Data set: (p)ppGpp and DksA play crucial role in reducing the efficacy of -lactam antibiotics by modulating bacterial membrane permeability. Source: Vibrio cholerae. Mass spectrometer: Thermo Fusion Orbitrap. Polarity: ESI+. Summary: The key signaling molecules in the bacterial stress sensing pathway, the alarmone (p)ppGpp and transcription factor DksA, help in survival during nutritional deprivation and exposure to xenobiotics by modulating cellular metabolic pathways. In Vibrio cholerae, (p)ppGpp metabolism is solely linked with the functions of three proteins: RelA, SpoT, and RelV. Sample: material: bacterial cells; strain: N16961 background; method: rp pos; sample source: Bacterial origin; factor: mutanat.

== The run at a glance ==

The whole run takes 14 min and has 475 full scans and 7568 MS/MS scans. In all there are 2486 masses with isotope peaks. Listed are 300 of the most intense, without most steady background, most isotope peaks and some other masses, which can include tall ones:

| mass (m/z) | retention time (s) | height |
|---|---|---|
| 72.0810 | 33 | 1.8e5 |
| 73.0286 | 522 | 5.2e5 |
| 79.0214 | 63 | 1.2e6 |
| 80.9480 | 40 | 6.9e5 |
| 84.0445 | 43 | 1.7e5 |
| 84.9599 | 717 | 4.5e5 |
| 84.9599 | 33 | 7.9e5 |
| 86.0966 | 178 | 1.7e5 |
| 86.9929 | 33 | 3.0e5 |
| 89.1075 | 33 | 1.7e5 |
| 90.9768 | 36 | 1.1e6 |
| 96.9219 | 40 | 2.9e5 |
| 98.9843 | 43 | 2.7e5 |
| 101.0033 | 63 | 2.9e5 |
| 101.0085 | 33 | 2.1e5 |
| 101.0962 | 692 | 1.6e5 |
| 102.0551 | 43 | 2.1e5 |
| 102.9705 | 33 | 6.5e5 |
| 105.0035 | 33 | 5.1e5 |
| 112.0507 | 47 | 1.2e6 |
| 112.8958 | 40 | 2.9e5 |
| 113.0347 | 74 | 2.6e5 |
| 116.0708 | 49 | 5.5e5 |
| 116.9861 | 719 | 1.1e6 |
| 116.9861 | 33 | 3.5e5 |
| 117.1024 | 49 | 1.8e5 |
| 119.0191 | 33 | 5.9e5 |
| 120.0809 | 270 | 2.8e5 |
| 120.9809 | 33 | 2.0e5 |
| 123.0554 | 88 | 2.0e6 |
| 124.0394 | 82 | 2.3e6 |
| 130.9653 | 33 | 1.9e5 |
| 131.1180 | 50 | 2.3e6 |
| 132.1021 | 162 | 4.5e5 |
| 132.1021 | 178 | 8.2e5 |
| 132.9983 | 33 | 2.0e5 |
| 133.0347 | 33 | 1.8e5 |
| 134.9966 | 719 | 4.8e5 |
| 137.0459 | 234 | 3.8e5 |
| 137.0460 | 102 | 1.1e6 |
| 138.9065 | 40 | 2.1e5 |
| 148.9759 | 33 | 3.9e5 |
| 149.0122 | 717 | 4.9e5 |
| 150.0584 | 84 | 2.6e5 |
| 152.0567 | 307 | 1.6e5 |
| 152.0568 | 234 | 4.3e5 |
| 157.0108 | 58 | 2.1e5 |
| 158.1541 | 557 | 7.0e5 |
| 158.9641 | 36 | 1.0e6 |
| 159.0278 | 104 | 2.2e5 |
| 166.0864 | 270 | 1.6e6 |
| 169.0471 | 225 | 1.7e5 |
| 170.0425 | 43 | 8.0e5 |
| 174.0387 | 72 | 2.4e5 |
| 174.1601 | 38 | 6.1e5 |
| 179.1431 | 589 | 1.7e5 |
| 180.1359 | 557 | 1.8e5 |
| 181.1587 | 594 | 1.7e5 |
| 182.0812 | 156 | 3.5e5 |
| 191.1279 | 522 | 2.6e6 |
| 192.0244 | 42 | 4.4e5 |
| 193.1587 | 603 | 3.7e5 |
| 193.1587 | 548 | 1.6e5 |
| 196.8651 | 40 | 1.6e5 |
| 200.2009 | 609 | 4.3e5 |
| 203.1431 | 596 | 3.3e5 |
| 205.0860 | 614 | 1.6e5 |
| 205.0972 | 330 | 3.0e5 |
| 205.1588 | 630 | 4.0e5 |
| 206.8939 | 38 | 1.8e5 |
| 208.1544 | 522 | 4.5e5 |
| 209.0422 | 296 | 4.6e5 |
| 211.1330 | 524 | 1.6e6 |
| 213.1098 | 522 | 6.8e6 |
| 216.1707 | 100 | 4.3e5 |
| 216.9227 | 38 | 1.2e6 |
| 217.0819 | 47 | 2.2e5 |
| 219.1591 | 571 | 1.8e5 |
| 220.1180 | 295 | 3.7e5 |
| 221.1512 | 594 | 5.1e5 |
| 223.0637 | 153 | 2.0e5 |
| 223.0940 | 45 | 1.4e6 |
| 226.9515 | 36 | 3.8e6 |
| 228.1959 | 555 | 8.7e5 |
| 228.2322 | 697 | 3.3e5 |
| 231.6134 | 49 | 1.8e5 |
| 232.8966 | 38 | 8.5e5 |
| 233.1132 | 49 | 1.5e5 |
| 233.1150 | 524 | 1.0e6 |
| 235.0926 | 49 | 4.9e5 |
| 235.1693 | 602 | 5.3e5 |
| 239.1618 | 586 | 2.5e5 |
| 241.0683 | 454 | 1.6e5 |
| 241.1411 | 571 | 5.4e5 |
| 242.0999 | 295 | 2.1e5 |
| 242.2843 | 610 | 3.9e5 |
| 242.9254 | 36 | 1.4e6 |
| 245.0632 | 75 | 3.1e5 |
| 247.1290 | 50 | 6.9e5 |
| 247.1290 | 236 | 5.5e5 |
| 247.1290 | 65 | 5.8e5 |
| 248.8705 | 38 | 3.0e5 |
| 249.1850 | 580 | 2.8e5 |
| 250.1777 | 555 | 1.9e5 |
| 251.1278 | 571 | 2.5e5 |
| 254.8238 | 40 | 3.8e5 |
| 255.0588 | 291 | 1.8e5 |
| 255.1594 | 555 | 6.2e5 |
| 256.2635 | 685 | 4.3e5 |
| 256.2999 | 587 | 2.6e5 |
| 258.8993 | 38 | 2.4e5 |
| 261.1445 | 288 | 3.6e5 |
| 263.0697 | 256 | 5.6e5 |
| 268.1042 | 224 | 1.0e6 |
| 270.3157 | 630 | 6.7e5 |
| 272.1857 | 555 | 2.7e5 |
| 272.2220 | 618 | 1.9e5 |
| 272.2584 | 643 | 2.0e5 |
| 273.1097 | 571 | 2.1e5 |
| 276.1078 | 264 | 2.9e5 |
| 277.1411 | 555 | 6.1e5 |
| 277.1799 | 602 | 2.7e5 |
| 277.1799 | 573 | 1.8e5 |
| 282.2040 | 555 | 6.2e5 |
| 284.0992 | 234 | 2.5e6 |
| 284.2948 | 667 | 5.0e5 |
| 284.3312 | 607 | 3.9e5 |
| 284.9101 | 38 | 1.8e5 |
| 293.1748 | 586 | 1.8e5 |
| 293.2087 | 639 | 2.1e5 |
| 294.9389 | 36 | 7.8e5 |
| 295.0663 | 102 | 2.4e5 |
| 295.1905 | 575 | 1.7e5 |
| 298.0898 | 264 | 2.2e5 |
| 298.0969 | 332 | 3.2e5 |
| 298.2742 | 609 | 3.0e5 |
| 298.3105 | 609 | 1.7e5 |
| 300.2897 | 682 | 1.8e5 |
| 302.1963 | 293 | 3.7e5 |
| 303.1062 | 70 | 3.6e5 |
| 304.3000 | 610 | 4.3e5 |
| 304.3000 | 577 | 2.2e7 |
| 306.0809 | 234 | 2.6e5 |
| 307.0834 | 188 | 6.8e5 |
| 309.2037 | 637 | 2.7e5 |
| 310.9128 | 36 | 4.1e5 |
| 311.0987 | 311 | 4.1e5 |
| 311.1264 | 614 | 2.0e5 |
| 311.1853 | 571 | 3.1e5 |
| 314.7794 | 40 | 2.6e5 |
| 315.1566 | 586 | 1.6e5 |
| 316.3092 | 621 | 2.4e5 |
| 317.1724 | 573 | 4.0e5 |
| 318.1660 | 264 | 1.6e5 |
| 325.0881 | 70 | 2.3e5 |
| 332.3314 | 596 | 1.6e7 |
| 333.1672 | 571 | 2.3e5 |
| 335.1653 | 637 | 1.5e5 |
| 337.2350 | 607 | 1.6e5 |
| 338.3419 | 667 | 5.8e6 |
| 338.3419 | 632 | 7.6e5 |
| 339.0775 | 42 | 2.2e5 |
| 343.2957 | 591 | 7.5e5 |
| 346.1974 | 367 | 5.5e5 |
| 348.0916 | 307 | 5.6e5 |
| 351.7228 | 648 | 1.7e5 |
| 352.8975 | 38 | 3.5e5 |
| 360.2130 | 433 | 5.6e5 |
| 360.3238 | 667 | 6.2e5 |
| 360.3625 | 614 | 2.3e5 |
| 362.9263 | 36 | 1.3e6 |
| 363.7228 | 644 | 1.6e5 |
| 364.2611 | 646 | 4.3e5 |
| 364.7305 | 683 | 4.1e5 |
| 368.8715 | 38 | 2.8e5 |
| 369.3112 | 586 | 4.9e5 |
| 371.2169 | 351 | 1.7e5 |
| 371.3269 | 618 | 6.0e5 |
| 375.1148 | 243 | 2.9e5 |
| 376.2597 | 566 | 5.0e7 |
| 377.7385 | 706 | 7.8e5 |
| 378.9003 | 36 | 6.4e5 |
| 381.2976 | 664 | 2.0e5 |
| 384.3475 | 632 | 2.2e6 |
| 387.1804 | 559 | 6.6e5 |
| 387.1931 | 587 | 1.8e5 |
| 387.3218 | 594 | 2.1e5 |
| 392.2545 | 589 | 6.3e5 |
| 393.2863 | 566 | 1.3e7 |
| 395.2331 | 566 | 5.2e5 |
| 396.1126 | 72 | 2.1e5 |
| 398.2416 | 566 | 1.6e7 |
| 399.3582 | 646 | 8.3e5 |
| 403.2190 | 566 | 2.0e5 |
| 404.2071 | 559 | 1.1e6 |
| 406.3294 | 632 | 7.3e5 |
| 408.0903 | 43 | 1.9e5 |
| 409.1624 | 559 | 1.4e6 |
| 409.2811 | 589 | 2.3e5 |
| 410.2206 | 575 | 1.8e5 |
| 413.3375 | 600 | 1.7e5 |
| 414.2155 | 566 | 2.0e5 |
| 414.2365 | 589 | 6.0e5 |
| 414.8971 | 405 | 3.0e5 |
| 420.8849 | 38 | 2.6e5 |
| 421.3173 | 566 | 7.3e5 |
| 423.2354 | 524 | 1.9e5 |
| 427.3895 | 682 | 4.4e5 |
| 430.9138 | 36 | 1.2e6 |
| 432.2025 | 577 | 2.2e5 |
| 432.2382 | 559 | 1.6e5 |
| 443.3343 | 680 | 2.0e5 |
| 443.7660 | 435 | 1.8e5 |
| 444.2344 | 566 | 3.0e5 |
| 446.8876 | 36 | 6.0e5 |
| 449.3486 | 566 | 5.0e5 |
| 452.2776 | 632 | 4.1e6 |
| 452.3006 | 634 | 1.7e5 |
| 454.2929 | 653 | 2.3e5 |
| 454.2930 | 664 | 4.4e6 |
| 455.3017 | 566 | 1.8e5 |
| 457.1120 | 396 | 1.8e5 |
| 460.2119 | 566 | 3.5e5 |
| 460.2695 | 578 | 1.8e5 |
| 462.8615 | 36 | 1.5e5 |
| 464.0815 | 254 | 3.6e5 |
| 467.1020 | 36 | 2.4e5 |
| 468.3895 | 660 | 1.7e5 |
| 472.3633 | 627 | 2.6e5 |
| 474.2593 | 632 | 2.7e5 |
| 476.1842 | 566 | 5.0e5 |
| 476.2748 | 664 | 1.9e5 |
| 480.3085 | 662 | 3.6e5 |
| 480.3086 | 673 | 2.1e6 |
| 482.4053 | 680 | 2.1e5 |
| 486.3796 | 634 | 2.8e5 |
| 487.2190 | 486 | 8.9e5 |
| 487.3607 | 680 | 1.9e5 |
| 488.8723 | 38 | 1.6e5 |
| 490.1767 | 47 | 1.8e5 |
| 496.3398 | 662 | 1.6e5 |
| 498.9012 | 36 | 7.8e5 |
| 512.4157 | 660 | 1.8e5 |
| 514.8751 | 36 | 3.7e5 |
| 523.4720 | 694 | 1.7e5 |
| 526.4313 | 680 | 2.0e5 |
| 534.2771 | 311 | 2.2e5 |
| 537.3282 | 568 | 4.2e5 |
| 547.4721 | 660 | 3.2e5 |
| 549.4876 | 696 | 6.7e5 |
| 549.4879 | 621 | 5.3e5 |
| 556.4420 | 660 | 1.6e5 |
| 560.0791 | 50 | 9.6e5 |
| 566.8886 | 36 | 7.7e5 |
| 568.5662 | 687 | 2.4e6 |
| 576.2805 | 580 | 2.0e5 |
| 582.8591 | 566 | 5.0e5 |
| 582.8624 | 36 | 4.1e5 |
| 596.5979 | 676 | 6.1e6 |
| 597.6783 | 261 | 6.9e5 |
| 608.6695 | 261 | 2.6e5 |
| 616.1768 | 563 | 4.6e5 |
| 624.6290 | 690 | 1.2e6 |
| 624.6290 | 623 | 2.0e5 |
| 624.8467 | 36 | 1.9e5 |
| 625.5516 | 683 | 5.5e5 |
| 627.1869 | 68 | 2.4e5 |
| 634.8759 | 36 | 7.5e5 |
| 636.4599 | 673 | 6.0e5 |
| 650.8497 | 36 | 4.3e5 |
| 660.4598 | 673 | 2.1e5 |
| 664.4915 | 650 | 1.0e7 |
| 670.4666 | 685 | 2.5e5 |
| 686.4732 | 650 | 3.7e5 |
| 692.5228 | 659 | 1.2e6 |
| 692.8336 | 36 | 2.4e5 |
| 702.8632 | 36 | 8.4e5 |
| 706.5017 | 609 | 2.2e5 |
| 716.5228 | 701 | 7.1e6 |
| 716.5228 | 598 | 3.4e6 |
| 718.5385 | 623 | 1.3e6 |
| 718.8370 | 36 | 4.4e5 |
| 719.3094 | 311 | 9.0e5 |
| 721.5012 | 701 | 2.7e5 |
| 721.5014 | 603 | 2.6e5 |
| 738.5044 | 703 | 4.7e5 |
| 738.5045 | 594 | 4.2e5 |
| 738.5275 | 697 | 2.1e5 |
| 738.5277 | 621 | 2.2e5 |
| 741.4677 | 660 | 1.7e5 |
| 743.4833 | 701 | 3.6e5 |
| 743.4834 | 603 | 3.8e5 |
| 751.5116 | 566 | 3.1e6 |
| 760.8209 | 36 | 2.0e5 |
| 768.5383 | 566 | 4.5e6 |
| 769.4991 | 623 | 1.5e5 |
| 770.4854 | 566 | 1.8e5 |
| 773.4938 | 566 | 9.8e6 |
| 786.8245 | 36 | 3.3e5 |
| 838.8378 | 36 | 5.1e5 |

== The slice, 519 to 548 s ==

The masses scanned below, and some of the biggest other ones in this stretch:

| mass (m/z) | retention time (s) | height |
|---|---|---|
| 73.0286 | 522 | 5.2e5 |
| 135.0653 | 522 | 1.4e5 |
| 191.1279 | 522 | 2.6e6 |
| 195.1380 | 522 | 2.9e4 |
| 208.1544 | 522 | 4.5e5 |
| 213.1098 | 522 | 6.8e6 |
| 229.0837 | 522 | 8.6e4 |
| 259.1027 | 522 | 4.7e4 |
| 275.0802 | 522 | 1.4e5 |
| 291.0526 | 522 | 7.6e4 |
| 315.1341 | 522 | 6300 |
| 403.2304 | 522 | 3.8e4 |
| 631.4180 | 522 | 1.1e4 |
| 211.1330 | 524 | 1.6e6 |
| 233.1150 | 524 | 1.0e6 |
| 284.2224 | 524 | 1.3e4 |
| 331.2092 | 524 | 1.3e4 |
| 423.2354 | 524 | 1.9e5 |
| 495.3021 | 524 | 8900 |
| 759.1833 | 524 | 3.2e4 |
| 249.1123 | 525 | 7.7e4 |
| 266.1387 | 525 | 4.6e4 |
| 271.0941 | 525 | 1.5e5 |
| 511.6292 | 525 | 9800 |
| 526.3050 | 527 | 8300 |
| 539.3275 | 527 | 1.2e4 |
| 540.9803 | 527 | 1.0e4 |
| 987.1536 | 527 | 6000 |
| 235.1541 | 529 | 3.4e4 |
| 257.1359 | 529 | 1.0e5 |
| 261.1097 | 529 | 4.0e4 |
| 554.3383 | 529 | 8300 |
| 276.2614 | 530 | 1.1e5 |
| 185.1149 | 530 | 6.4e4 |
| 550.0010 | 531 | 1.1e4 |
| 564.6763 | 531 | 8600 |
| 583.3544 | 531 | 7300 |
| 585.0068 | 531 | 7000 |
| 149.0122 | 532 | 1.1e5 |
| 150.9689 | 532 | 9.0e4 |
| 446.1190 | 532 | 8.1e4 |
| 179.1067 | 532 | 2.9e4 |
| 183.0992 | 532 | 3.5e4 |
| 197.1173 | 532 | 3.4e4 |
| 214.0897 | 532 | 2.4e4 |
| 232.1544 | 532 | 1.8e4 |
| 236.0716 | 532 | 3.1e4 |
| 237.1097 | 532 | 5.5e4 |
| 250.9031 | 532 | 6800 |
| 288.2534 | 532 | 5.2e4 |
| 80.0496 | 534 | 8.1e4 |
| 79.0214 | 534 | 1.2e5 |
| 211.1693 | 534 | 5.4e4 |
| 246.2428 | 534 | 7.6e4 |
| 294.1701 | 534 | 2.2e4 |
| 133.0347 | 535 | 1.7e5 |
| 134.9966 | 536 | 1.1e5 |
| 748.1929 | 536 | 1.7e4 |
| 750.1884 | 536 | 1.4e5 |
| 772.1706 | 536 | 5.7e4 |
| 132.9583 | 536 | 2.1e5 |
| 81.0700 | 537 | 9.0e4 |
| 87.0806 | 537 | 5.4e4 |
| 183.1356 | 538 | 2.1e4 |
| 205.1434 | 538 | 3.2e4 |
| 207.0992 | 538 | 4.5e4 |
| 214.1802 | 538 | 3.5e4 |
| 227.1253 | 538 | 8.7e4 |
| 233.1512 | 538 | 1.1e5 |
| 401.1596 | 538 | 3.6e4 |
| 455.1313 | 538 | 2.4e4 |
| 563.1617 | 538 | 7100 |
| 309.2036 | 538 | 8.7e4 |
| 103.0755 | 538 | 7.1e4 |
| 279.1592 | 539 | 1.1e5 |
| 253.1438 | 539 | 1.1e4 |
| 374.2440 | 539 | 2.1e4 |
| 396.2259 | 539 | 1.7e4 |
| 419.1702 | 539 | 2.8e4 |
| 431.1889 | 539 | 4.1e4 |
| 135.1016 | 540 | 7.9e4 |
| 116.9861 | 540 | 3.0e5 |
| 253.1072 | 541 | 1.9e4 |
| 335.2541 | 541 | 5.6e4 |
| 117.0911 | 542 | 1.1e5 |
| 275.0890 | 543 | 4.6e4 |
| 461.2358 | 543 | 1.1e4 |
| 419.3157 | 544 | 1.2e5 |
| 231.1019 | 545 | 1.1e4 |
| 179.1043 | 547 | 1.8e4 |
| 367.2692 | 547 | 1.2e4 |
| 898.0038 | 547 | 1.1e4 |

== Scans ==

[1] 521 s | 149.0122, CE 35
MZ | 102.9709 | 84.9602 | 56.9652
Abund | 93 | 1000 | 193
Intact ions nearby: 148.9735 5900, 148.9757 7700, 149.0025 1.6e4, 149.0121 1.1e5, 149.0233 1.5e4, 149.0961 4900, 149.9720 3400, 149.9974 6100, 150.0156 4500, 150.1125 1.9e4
Probably not a sample metabolite as such: calcium adduct ion, CaC3H9O4+. (p = 0.96)

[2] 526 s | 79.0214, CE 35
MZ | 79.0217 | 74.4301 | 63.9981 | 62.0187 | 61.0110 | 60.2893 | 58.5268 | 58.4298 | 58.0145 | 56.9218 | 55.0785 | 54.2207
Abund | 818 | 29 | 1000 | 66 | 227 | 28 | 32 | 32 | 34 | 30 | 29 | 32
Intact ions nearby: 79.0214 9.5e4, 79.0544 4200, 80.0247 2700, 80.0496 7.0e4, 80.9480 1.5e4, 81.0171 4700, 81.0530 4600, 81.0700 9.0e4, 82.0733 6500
Likely Dimethyl sulfoxide, C[S+](C)[O-] (C2H6OS, [M+H]+). A better scan would help confirm this. (p = 0.84).
Peak formulas, by exact mass: 61.0110 = C2H5S+ (H2O lost); 79.0217 = C2H7OS+ precursor
Possible structures for C2H6OS [M+H]+ (probability): Dimethyl sulfoxide, C[S+](C)[O-]: 0.84; none of these: 0.16

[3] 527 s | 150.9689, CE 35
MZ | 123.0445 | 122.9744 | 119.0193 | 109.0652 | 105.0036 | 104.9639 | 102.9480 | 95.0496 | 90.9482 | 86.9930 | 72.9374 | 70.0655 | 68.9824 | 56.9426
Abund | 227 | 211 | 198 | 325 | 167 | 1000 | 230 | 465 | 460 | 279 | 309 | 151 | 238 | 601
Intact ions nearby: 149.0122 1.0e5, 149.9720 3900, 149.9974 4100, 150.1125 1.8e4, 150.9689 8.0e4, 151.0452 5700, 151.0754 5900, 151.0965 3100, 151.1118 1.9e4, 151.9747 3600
Likely inorganic or metal-containing ion. (p = 0.80)

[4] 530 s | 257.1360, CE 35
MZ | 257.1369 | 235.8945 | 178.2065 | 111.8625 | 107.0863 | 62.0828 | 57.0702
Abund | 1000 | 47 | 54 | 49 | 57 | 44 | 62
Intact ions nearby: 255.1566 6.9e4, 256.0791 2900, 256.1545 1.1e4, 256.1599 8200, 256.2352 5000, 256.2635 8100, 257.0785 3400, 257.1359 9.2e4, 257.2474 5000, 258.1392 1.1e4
The ion is C11H22NaO5+. Another ion of the same compound would help confirm this.

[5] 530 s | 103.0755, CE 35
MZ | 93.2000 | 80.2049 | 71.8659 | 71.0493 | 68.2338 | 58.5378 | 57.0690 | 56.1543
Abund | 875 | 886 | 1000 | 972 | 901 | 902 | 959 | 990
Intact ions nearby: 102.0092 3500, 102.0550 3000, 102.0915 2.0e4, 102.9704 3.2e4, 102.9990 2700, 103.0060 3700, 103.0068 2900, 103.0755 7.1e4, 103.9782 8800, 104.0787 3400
The ion is C5H11O2+. Much of the strong signal is not assigned to this ion.

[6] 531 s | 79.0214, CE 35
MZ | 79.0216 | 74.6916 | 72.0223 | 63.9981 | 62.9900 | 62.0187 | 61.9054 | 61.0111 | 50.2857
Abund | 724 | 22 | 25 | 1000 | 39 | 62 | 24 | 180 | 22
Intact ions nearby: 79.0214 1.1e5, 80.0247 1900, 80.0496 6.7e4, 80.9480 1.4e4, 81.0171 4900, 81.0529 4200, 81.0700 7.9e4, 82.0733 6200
Dimethyl sulfoxide, C[S+](C)[O-]; C2H6OS, [M+H]+. No standard was run. (p = 0.91).
Peak formulas, by exact mass: 61.0111 = C2H5S+ (H2O lost); 79.0216 = C2H7OS+ precursor
Possible structures for C2H6OS [M+H]+ (probability): Dimethyl sulfoxide, C[S+](C)[O-]: 0.91; none of these: 0.09

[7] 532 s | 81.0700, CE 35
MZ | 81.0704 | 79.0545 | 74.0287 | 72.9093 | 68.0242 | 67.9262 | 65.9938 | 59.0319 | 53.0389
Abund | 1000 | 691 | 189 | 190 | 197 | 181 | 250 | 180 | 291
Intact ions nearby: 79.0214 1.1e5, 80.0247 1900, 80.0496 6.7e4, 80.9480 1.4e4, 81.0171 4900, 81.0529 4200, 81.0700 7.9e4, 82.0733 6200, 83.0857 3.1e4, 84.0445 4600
Best ion formula, uncertain: C6H9+. A better scan would help confirm this.

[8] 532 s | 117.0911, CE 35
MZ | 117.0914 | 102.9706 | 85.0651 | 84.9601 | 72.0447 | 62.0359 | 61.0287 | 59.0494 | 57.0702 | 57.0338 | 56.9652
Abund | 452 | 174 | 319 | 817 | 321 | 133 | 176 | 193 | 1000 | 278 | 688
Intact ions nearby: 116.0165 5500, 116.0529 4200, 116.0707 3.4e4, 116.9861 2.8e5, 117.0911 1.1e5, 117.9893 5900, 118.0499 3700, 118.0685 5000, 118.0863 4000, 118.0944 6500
Likely formula C6H12O2 ([M+H]+, ion C6H13O2+). (p = 0.89) The spectrum may be mixed.
Peak formulas, by exact mass: 57.0338 = C3H5O+ (C3H8O lost); 57.0702 = C4H9+ (C2H4O2 lost); 59.0494 = C3H7O+ (C3H6O lost); 61.0287 = C2H5O2+ (C4H8 lost); 85.0651 = C5H9O+ (CH4O lost); 117.0914 = C6H13O2+ precursor
Possible structures for C6H12O2 [M+H]+ (probability): Methyl (R)-2-methylbutanoate, CCC(C)C(=O)OC: 0.47; Methyl isovalerate, COC(=O)CC(C)C: 0.06; Methyl pentanoate, CCCCC(=O)OC: 0.04; none of these: 0.43

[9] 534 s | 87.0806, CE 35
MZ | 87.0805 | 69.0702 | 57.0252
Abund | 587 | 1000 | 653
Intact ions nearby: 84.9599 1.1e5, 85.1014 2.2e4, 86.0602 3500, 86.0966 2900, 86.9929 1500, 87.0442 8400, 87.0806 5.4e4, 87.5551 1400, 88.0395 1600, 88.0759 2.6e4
The ion is C5H11O+. (p = 1.00).
Peak formulas, by exact mass: 69.0702 = C5H9+ (H2O lost); 87.0805 = C5H11O+ precursor
Possible structures for C5H10O [M+H]+ (probability): Cyclopentanol, OC1CCCC1: 0.07; 2-methyl-3-buten-2-ol, C=CC(C)(C)O: 0.06; 2-Methyltetrahydrofuran, CC1CCCO1: 0.03; none of these: 0.84

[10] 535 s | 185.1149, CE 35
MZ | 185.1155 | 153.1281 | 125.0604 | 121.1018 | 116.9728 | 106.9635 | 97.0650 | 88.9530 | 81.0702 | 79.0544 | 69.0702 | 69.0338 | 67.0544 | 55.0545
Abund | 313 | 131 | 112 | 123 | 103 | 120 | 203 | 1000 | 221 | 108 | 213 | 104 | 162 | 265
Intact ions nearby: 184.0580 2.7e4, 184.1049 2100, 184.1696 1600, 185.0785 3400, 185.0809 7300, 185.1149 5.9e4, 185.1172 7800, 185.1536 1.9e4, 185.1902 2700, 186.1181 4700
Best ion formula, uncertain: C8H18NaO3+. Much of the strong signal is not assigned to this ion.

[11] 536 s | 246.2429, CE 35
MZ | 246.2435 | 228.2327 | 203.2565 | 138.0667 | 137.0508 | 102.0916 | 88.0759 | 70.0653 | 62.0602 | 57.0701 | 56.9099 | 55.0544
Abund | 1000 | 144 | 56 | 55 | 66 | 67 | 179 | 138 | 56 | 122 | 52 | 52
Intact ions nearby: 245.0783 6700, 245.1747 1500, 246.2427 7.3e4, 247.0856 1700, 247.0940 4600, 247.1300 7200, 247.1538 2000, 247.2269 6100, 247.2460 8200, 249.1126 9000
The ion is C14H32NO2+. (p = 1.00). Class: Fatty Acyls.
Peak formulas, by exact mass: 55.0544 = C4H7+; 57.0701 = C4H9+; 228.2327 = C14H30NO+ (H2O lost); 246.2435 = C14H32NO2+ precursor

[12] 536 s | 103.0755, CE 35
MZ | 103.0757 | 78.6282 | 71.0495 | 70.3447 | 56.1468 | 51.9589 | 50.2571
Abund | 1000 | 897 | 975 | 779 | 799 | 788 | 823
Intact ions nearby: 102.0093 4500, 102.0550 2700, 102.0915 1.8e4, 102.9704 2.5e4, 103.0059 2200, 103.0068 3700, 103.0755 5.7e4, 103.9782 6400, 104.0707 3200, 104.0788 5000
The ion is C5H11O2+. A better scan would help confirm this. Much of the strong signal is not assigned to this ion.

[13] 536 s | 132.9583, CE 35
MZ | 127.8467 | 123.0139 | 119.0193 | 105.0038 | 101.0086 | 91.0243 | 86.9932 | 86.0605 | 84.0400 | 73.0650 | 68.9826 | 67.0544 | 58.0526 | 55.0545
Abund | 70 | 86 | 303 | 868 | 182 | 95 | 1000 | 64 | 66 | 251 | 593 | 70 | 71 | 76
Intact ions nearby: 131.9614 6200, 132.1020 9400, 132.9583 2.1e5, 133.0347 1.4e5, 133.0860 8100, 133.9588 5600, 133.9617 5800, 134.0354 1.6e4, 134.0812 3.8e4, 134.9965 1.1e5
Unknown.

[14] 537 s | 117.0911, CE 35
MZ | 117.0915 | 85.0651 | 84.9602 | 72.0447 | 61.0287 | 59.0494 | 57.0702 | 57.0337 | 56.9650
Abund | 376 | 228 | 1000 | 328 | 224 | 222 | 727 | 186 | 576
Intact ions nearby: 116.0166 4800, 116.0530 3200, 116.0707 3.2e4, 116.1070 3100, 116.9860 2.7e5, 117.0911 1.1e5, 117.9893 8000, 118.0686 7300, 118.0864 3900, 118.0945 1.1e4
Likely formula C6H12O2 ([M+H]+, ion C6H13O2+). The spectrum may be mixed.

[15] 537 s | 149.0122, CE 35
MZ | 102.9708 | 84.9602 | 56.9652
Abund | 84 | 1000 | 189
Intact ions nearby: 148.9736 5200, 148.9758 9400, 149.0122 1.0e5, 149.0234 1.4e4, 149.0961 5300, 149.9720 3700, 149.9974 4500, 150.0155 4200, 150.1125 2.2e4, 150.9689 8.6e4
Probably not a sample metabolite as such: calcium adduct ion, CaC3H9O4+. (p = 0.96)

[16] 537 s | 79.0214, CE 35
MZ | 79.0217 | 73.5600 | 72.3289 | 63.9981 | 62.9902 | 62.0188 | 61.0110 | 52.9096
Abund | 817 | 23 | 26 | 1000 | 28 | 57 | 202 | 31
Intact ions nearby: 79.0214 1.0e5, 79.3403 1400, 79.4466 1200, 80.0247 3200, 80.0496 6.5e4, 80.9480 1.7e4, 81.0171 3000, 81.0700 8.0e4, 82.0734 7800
Dimethyl sulfoxide, C[S+](C)[O-]; C2H6OS, [M+H]+. No standard was run. (p = 0.90).
Peak formulas, by exact mass: 61.0110 = C2H5S+ (H2O lost); 79.0217 = C2H7OS+ precursor
Possible structures for C2H6OS [M+H]+ (probability): Dimethyl sulfoxide, C[S+](C)[O-]: 0.90; none of these: 0.10

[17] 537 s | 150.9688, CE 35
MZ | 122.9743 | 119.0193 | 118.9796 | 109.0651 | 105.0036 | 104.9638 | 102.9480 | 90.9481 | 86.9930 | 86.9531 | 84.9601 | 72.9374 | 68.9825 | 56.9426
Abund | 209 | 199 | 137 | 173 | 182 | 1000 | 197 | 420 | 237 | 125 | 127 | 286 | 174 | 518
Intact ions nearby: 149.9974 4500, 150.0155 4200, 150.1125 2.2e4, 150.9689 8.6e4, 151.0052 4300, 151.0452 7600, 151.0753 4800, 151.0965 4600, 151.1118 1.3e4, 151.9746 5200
Likely inorganic or metal-containing ion. (p = 0.80)

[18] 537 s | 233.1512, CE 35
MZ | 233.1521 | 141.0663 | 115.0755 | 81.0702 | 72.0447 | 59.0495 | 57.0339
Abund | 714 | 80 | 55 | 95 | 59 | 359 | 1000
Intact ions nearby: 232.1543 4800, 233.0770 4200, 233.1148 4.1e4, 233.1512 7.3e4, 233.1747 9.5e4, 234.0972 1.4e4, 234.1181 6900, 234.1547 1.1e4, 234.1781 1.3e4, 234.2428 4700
Likely formula C13H22O2 ([M+Na]+, ion C13H22NaO2+). Another ion of the same compound would help confirm this. (p = 0.89) The spectrum may be mixed.
Peak formulas, by exact mass: 57.0339 = C3H5O+; 59.0495 = C3H7O+; 81.0702 = C6H9+; 115.0755 = C6H11O2+; 233.1521 = C13H22NaO2+ precursor

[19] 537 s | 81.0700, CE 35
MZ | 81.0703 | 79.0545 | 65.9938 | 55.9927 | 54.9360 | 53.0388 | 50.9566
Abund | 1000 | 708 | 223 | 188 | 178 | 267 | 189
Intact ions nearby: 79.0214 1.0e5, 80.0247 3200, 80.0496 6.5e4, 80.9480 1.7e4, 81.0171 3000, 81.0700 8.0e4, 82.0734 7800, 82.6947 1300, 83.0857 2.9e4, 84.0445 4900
The ion is C6H9+. A better scan would help confirm this.

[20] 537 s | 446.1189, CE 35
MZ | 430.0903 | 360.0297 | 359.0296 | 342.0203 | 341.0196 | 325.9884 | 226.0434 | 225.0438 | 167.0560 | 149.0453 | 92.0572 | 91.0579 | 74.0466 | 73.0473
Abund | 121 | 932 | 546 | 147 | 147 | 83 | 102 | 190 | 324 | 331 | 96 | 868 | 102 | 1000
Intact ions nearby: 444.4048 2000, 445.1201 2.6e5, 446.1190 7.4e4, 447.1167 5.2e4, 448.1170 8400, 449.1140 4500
Likely siloxane background ion. (p = 0.95)

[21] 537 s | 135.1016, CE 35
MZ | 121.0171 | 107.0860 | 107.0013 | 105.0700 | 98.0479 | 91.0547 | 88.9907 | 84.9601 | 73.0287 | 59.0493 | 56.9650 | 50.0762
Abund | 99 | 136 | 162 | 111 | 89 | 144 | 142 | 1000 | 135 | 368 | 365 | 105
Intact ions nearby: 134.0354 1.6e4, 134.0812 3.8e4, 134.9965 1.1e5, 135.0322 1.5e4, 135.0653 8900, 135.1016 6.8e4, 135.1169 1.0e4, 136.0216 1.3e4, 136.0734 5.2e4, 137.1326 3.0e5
Best ion formula, uncertain: C6H15O3+. Much of the strong signal is not assigned to this ion. The spectrum may be mixed.

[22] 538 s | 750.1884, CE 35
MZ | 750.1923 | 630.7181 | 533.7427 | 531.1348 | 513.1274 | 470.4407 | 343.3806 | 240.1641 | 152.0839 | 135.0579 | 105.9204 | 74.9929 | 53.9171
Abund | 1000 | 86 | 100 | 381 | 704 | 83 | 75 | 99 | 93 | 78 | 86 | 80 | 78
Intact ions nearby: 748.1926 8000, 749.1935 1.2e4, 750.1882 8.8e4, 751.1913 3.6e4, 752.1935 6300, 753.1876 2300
No annotation.

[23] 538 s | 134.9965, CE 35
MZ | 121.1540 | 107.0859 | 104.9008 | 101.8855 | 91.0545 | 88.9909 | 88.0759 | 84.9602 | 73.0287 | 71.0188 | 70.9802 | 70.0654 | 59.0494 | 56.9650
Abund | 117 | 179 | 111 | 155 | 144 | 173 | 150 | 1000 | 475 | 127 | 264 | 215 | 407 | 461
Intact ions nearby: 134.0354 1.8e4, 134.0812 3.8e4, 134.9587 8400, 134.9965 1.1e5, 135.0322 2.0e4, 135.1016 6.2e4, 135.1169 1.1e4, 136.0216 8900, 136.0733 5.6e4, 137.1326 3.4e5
Likely metal adduct ion. (p = 0.85) The spectrum may be mixed.

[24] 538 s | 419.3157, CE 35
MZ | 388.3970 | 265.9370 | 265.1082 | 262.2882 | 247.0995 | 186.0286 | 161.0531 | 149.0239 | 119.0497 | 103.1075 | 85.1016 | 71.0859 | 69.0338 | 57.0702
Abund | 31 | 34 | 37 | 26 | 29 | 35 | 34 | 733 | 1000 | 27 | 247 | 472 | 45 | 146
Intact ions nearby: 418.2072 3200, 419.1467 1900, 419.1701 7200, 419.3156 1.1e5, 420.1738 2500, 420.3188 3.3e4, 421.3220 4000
Candidate ion formulas, none certain: C26H43O4+ 0.79. The first would be C26H42O4 as [M+H]+. Under C26H43O4+: peaks explained: 149.0239 C8H5O3+, 119.0497 C8H7O+, 85.1016 C6H13+, 71.0859 C5H11+, 69.0338 C4H5O+, 57.0702 C4H9+. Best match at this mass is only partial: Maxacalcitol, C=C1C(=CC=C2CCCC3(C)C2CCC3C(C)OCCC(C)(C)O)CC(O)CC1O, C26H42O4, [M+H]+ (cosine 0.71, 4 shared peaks).

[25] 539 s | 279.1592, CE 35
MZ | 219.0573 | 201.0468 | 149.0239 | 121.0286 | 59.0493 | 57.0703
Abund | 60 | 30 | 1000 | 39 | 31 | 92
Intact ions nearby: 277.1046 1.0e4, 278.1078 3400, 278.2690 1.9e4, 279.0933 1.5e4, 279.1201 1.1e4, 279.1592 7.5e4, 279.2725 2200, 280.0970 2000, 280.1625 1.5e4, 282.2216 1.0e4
[M+H]+ of C16H22O4; probably Dibutyl phthalate, CCCCOC(=O)c1ccccc1C(=O)OCCCC or a near isomer. (p = 0.82). Class: Benzene and substituted derivatives.
Peak formulas, by exact mass: 57.0703 = C4H9+; 149.0239 = C8H5O3+

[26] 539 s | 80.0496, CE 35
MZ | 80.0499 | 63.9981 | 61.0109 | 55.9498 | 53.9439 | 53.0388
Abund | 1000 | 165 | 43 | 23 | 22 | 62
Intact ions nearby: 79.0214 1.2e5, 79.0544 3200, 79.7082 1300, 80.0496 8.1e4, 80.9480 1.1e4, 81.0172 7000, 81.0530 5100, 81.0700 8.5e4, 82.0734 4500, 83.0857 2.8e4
Best ion formula, uncertain: C5H6N+.

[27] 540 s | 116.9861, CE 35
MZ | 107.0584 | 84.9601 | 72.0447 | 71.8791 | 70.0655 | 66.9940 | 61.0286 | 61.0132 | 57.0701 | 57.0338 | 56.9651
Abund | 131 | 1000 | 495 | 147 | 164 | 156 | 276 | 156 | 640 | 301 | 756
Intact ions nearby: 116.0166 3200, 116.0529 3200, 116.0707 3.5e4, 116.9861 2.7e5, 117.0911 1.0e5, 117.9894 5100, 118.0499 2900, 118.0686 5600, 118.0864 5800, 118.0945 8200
Likely inorganic or metal-containing ion. A better scan would help confirm this. (p = 0.78)

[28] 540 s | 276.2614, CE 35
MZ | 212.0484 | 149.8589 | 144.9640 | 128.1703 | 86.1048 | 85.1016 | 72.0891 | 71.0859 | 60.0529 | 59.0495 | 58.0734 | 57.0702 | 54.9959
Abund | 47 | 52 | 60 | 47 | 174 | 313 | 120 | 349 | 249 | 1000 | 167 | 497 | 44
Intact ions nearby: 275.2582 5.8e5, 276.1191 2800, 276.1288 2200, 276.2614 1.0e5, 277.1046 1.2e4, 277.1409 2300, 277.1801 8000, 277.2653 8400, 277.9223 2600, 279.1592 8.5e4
Likely formula C16H34O3 ([M+H]+, ion C16H35O3+). What was isolated is the M+1 isotope of that ion. (p = 0.92)

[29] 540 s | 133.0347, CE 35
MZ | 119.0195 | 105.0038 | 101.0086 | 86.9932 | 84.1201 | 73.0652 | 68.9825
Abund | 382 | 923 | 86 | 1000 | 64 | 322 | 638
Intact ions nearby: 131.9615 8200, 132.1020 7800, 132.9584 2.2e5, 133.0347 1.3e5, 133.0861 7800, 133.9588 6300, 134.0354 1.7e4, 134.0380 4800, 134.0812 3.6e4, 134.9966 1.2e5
Probably not a sample metabolite as such: magnesium adduct ion, MgC3H9O4+. (p = 0.97) The spectrum may be mixed.

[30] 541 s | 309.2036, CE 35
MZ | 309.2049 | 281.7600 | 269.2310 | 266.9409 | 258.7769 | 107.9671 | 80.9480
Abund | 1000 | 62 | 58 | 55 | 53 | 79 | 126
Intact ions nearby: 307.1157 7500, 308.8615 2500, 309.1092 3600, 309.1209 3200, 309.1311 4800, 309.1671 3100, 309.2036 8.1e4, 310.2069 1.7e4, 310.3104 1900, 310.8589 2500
Best ion formula, uncertain: C16H30NaO4+. A better scan would help confirm this.

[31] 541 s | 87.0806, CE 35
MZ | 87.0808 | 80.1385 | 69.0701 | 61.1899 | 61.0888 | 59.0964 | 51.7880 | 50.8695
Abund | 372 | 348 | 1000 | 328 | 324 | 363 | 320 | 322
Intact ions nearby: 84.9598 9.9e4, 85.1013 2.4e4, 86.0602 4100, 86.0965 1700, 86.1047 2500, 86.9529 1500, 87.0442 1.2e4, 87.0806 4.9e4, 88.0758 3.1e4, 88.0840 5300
The ion is C5H11O+. Much of the strong signal is not assigned to this ion.

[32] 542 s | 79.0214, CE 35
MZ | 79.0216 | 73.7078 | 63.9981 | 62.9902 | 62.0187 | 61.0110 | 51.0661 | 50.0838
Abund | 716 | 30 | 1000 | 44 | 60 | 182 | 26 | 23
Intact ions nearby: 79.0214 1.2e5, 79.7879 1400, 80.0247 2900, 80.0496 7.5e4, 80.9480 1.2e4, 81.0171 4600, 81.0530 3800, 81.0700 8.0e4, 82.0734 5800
Dimethyl sulfoxide, C[S+](C)[O-]; C2H6OS, [M+H]+. No standard was run. (p = 0.90).
Peak formulas, by exact mass: 61.0110 = C2H5S+ (H2O lost); 62.9902 = CH3OS+ (CH4 lost); 79.0216 = C2H7OS+ precursor
Possible structures for C2H6OS [M+H]+ (probability): Dimethyl sulfoxide, C[S+](C)[O-]: 0.90; none of these: 0.10

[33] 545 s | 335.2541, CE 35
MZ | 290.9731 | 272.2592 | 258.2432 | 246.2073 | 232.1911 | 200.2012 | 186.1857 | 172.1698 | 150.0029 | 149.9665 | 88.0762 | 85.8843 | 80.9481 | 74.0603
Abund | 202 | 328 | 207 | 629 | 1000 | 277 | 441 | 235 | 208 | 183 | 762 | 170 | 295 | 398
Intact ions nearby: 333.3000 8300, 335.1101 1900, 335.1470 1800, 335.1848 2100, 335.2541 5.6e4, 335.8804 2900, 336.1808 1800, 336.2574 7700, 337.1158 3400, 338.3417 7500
Fragments with one fitting formula: 88.0762 C4H10NO+, 74.0603 C3H8NO+. Candidate ion formulas, none certain: C16H35N2O5+ 0.37.

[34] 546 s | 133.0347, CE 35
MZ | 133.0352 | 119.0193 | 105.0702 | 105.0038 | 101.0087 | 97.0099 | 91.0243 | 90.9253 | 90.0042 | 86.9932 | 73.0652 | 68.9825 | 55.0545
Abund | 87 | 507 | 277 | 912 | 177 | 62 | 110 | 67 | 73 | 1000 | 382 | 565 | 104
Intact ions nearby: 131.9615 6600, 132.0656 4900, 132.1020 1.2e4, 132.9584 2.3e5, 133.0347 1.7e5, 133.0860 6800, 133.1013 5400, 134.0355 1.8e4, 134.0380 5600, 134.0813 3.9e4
Probably not a sample metabolite as such: magnesium adduct ion, MgC3H9O4+. (p = 0.97) The spectrum may be mixed.

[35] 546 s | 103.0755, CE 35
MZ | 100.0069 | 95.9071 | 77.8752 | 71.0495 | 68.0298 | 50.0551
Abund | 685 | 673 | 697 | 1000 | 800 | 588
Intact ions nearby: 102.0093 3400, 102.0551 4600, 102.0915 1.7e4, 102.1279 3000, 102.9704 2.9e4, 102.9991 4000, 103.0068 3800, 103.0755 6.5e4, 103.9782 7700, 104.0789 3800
Likely formula C5H10O2 ([M+H]+, ion C5H11O2+). Much of the strong signal is not assigned to this ion.

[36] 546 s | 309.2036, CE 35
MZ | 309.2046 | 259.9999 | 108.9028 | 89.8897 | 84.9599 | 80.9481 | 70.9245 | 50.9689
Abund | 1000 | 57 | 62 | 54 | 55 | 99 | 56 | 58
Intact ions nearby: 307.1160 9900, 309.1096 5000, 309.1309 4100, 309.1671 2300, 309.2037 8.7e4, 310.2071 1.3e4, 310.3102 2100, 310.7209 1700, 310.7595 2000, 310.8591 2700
Best ion formula, uncertain: C16H30NaO4+. A better scan would help confirm this.

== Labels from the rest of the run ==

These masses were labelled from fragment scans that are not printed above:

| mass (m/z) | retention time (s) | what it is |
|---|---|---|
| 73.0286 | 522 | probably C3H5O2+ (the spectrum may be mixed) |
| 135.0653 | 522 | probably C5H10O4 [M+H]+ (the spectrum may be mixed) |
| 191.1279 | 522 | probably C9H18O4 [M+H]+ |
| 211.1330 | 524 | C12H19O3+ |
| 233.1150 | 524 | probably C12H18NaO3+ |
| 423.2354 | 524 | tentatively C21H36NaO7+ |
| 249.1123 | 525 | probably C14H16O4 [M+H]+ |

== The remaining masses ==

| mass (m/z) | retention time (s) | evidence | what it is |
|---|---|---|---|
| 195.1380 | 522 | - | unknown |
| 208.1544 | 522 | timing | probably [M+NH4]+ of the molecule that gives 191.1279 (C9H18O4) |
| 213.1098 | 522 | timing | probably [M+Na]+ of the molecule that gives 191.1279 (C9H18O4) |
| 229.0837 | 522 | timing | probably [M+K]+ of the molecule that gives 191.1279 (C9H18O4) |
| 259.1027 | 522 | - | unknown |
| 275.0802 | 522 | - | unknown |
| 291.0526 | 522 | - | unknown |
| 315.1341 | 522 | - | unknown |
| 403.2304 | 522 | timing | probably [2M+Na]+ of the molecule that gives 191.1279 (C9H18O4) |
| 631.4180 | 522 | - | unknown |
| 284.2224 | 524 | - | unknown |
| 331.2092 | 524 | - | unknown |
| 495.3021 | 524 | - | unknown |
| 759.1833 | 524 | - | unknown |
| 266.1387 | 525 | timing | probably [M+NH4]+ of the molecule that gives 249.1123 (C14H16O4) |
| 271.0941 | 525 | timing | probably [M+Na]+ of the molecule that gives 249.1123 (C14H16O4) |
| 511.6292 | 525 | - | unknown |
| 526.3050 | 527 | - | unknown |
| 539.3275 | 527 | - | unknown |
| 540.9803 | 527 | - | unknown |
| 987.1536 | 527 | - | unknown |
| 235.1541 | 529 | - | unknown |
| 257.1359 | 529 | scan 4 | probably C11H22NaO5+ |
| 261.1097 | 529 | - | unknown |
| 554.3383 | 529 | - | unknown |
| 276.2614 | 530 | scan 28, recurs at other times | perhaps an isotope peak of C16H35O3+ (perhaps background, or a peak's tail) |
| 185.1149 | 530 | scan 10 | tentatively C8H18NaO3+ (the spectrum may be mixed) |
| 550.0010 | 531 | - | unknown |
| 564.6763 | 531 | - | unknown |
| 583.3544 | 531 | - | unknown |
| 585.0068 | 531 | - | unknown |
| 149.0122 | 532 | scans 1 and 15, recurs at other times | probably a calcium adduct ion (perhaps background, or a peak's tail) |
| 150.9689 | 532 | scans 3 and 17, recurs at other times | probably an inorganic or metal-containing ion (perhaps background, or a peak's tail) |
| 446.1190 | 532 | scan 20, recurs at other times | probably a siloxane background ion (perhaps background, or a peak's tail) |
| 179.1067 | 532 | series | probably an ethoxylated polymer, one of a series with steps of C2H4O |
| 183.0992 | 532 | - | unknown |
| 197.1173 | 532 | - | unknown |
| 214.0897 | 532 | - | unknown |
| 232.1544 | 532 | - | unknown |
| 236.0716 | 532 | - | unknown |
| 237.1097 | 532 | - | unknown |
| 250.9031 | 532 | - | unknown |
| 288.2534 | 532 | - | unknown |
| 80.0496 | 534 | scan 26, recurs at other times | tentatively C5H6N+ (perhaps background, or a peak's tail) |
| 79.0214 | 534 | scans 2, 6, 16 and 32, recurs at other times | likely Dimethyl sulfoxide, C2H6OS [M+H]+, usually a lab contaminant (perhaps background, or a peak's tail) |
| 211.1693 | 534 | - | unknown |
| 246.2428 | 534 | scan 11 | C14H32NO2+ |
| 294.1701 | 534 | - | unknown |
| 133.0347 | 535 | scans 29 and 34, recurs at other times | probably a magnesium adduct ion (perhaps background, or a peak's tail) |
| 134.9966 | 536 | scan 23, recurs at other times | probably a metal adduct ion (perhaps background, or a peak's tail) |
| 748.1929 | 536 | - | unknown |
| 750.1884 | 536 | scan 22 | unknown |
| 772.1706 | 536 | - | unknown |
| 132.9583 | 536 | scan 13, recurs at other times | unknown (perhaps background, or a peak's tail) |
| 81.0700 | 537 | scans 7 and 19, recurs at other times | tentatively C6H9+ (perhaps background, or a peak's tail) |
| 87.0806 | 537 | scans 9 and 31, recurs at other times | C5H11O+ (perhaps background, or a peak's tail) |
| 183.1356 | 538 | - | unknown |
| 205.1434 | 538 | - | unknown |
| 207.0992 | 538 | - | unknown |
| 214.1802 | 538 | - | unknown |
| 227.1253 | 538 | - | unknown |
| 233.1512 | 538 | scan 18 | probably C13H22O2 [M+Na]+ (the spectrum may be mixed) |
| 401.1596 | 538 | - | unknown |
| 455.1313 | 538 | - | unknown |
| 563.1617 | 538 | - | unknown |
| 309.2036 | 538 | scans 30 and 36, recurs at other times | tentatively C16H30NaO4+ (perhaps background, or a peak's tail) |
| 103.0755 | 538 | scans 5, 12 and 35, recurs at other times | probably C5H10O2 [M+H]+ (the spectrum may be mixed) (perhaps background, or a peak's tail) |
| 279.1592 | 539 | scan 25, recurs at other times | likely Dibutyl phthalate or an isomer, C16H22O4 [M+H]+, usually a lab contaminant (perhaps background, or a peak's tail) |
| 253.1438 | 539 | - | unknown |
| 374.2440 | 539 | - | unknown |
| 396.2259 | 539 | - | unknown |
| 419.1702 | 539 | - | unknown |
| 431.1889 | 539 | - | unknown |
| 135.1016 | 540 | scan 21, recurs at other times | tentatively C6H15O3+ (the spectrum may be mixed) (perhaps background, or a peak's tail) |
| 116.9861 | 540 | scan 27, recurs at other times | probably an inorganic or metal-containing ion (perhaps background, or a peak's tail) |
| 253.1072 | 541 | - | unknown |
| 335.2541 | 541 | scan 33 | unknown |
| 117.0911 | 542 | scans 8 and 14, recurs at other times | probably C6H12O2 [M+H]+ (the spectrum may be mixed) (perhaps background, or a peak's tail) |
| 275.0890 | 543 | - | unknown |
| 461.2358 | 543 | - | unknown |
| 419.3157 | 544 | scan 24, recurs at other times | unknown (perhaps background, or a peak's tail) |
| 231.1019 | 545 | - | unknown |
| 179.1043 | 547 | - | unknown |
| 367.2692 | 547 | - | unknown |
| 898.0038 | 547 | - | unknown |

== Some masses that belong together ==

- At 522 s, 5 masses probably come from one molecule, C9H18O4: 191.1279 [M+H]+, 213.1098 [M+Na]+, 208.1544 [M+NH4]+, 229.0837 [M+K]+ and 403.2304 [2M+Na]+.
- At 525 s, 3 masses probably come from one molecule, C14H16O4: 249.1123 [M+H]+, 271.0941 [M+Na]+ and 266.1387 [M+NH4]+.